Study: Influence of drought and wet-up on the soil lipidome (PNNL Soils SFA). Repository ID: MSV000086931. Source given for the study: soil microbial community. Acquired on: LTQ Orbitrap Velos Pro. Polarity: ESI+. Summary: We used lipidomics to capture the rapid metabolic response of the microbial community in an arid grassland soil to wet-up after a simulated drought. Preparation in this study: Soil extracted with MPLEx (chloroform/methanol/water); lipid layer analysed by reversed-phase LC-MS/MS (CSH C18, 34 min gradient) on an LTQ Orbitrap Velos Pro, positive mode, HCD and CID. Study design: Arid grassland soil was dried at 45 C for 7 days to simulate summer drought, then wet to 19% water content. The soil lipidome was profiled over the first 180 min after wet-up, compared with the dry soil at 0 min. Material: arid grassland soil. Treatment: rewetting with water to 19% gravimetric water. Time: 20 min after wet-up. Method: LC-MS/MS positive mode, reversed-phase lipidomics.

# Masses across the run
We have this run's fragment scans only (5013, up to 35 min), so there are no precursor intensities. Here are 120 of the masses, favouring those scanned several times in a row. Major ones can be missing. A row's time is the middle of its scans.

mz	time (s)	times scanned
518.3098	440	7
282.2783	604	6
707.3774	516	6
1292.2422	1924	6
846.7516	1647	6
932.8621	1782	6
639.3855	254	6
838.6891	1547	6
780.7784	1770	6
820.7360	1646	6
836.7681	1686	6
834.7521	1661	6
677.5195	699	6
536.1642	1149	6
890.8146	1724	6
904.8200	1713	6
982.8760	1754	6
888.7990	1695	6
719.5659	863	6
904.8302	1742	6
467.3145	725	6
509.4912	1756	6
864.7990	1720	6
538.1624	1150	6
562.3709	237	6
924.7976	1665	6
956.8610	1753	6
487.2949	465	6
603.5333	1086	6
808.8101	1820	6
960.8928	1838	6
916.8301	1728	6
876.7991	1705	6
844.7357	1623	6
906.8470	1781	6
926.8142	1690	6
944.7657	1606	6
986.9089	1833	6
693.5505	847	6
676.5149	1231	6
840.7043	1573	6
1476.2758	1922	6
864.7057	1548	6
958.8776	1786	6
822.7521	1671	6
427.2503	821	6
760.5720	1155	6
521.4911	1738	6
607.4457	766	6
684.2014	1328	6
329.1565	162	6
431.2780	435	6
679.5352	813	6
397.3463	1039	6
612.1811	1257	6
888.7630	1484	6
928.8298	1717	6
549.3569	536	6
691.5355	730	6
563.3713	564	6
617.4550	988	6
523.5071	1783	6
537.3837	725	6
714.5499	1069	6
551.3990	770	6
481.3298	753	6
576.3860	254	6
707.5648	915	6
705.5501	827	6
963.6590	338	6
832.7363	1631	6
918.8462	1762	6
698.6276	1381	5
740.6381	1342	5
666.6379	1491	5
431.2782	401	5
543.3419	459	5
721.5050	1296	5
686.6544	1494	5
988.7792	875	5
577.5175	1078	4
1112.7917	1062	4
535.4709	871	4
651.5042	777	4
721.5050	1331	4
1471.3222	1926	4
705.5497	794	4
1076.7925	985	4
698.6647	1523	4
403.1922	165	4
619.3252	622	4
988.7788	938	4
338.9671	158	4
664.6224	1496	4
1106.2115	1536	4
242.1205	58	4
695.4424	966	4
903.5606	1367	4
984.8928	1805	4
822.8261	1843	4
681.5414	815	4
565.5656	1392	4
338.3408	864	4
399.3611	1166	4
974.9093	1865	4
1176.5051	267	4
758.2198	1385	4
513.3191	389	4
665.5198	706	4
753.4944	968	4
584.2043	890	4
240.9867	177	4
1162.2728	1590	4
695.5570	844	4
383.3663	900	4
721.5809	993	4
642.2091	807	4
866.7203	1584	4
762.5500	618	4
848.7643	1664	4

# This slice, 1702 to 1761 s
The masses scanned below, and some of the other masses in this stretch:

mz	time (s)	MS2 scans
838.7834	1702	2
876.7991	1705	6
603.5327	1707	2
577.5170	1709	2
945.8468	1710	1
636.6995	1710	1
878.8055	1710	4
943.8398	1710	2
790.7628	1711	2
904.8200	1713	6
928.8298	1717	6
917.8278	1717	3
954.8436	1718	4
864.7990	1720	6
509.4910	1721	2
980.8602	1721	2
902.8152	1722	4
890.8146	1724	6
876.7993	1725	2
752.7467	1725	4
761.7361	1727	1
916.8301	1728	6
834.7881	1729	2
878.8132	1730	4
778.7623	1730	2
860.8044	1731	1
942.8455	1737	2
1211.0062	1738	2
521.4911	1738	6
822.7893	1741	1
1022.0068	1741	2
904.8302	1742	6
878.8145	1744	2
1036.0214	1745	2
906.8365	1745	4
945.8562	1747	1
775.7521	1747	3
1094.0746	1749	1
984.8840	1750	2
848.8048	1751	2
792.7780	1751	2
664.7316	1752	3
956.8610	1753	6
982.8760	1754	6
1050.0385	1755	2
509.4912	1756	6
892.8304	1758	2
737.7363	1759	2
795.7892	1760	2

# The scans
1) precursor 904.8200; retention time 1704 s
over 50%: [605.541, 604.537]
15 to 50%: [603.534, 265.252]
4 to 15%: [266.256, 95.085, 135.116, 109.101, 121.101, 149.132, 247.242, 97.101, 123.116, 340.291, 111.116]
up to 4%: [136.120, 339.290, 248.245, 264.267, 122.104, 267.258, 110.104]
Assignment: Ion formula C57H108NO6+; adduct and structure open. What was isolated is the M+2 isotope of that ion.

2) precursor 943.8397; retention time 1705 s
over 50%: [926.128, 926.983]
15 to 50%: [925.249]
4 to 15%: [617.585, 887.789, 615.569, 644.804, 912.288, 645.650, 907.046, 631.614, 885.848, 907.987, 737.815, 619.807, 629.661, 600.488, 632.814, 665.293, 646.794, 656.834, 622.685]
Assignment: Best ion formula, uncertain: C59H111N2O6+. This ion alone may not settle the call.

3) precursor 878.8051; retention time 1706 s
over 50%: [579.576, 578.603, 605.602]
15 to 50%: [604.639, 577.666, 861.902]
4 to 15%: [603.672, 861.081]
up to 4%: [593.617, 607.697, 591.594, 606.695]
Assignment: Ion formula C55H106NO6+; adduct and structure open. What was isolated is the M+2 isotope of that ion.

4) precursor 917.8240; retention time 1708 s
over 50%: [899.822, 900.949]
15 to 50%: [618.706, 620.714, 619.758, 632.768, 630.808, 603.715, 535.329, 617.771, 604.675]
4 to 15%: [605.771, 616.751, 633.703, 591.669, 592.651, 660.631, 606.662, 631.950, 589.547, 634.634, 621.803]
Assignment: Ion formula C57H109N2O6+; adduct and structure open. This ion alone may not settle the call.

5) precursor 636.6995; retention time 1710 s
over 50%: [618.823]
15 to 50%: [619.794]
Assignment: Reads as inorganic or metal-containing ion. A better scan would help confirm this. (p = 0.78)

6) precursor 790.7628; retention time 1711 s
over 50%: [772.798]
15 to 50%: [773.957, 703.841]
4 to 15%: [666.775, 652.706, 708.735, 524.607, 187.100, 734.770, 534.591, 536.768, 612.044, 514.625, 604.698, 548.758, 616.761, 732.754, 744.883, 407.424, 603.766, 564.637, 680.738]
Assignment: Best ion formula, uncertain: C51H100NO4+. A better scan would help confirm this.

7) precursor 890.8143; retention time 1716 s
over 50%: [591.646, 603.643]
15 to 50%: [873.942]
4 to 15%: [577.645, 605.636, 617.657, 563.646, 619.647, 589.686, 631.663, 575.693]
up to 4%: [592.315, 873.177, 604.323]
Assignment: Ion formula C56H108NO6+; adduct and structure open. A better scan would help confirm this.

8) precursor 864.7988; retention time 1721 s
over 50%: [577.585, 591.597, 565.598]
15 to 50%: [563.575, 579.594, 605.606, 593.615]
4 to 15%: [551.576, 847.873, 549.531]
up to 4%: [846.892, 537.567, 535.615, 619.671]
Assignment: Best ion formula, uncertain: C54H106NO6+.

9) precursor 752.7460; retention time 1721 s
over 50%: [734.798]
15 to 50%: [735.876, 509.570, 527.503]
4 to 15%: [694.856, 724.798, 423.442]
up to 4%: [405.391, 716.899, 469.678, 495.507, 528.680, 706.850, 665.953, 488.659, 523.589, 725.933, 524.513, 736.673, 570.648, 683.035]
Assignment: Best ion formula, uncertain: C48H98NO4+. A better scan would help confirm this.

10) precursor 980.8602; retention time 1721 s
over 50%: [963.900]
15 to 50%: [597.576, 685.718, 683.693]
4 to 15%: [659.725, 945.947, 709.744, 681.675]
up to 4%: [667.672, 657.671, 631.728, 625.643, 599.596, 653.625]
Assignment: Best ion formula, uncertain: C63H114NO6+. Some main peaks are unassigned, so the spectrum may be mixed.

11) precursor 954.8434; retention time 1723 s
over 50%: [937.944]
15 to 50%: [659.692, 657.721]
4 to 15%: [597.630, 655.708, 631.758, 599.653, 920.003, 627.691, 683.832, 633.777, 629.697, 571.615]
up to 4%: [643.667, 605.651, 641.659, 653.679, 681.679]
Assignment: Best ion formula, uncertain: C61H112NO6+.

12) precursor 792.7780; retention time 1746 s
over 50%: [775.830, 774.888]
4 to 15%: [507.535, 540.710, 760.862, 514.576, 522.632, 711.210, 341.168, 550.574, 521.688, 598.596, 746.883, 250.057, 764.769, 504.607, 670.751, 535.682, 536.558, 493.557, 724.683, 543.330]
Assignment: Best ion formula, uncertain: C51H102NO4+. A better scan would help confirm this.

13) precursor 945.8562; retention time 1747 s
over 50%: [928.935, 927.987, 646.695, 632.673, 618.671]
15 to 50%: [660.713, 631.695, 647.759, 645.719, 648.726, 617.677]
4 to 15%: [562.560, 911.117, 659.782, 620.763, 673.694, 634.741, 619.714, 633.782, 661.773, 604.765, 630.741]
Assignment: Best ion formula, uncertain: C59H113N2O6+. This ion alone may not settle the call.

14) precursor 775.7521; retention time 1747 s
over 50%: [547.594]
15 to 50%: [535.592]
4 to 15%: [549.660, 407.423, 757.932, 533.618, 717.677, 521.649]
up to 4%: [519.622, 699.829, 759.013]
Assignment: Best ion formula, uncertain: C51H99O4+. This ion alone may not settle the call. Some main peaks are unassigned, so the spectrum may be mixed.

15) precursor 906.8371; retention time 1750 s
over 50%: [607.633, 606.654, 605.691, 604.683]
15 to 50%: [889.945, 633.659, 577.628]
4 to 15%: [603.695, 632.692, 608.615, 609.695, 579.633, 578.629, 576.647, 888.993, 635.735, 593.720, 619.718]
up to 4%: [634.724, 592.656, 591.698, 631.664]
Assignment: Best ion formula, uncertain: C57H110NO6+. What was isolated is the M+2 isotope of that ion.

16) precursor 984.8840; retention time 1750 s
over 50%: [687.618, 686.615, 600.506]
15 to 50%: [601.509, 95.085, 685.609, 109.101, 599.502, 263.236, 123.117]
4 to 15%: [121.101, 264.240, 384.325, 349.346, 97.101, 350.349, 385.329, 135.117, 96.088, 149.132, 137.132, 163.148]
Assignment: Best ion formula, uncertain: C63H116NO6+. What was isolated is the M+2 isotope of that ion.

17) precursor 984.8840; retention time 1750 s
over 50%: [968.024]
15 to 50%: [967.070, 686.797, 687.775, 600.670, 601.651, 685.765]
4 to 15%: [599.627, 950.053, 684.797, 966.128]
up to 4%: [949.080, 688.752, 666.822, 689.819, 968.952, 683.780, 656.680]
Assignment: Best ion formula, uncertain: C63H116NO6+. What was isolated is the M+2 isotope of that ion.

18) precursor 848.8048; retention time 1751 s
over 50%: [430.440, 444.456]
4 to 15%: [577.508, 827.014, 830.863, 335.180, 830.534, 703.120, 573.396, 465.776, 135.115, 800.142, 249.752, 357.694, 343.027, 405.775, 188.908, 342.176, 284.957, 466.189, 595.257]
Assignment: Best ion formula, uncertain: C54H106NO5+. (p = 0.75).
Peaks: 444.456 = C31H58N+ | 430.440 = C30H56N+

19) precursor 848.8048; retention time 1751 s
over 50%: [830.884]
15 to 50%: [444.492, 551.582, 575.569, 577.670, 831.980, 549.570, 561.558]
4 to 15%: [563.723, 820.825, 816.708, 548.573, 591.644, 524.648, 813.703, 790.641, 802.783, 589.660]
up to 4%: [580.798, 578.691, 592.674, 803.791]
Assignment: Best ion formula, uncertain: C54H106NO5+. A better scan would help confirm this.

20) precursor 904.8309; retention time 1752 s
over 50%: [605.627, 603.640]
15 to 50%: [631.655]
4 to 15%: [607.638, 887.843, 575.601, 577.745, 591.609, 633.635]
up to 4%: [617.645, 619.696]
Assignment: Ion formula C57H110NO6+; adduct and structure open.

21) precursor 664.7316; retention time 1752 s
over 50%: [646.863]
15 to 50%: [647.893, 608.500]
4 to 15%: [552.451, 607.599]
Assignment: Reads as inorganic or metal-containing ion. A better scan would help confirm this. (p = 0.78)

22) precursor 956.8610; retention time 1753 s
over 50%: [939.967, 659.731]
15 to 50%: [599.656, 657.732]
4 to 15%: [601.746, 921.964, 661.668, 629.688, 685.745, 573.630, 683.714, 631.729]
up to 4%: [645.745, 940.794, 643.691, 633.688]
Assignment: Best ion formula, uncertain: C61H114NO6+.

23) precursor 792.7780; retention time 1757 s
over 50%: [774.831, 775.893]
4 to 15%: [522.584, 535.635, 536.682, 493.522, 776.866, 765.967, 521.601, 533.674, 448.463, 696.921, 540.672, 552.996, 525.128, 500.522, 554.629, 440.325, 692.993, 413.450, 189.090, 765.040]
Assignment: Best ion formula, uncertain: C51H102NO4+. A better scan would help confirm this.

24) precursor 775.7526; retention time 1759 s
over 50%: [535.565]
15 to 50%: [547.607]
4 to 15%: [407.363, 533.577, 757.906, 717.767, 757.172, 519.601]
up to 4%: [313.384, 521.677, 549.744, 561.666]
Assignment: Best ion formula, uncertain: C51H99O4+. This ion alone may not settle the call.

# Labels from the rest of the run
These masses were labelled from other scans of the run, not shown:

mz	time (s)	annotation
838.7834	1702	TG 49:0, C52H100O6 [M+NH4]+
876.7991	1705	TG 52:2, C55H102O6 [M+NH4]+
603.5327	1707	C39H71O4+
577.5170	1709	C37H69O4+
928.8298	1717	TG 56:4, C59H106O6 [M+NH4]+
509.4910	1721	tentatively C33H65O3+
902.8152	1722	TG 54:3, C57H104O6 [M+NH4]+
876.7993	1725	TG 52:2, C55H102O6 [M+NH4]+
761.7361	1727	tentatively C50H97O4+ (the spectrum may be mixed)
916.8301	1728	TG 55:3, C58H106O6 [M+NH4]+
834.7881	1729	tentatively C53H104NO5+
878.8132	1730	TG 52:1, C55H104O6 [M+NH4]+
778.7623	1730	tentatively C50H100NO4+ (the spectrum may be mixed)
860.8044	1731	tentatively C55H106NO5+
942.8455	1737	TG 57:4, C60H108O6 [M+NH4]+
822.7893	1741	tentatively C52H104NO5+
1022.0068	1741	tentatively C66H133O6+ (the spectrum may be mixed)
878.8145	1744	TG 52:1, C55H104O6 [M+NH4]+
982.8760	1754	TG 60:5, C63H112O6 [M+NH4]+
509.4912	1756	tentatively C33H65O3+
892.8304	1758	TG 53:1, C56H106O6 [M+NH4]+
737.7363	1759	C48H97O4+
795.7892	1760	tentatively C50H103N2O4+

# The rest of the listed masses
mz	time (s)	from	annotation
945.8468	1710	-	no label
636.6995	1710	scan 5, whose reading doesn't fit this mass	no label
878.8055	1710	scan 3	perhaps an isotope peak of C55H106NO6+
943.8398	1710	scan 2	tentatively C59H111N2O6+
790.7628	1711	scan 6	tentatively C51H100NO4+
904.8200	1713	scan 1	perhaps an isotope peak of C57H108NO6+
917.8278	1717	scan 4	probably C57H109N2O6+
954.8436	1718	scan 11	tentatively C61H112NO6+
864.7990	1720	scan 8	tentatively C54H106NO6+
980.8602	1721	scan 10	tentatively C63H114NO6+ (the spectrum may be mixed)
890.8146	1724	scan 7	probably C56H108NO6+
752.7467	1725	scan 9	tentatively C48H98NO4+
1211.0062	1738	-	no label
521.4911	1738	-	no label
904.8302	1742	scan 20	probably C57H110NO6+
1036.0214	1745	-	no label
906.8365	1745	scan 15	perhaps an isotope peak of C57H110NO6+
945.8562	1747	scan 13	tentatively C59H113N2O6+
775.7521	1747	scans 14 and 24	tentatively C51H99O4+ (the spectrum may be mixed)
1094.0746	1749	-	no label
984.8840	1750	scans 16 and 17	perhaps an isotope peak of C63H116NO6+
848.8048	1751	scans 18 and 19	tentatively C54H106NO5+
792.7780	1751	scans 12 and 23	tentatively C51H102NO4+
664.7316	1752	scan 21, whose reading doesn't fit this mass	no label
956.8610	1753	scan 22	tentatively C61H114NO6+
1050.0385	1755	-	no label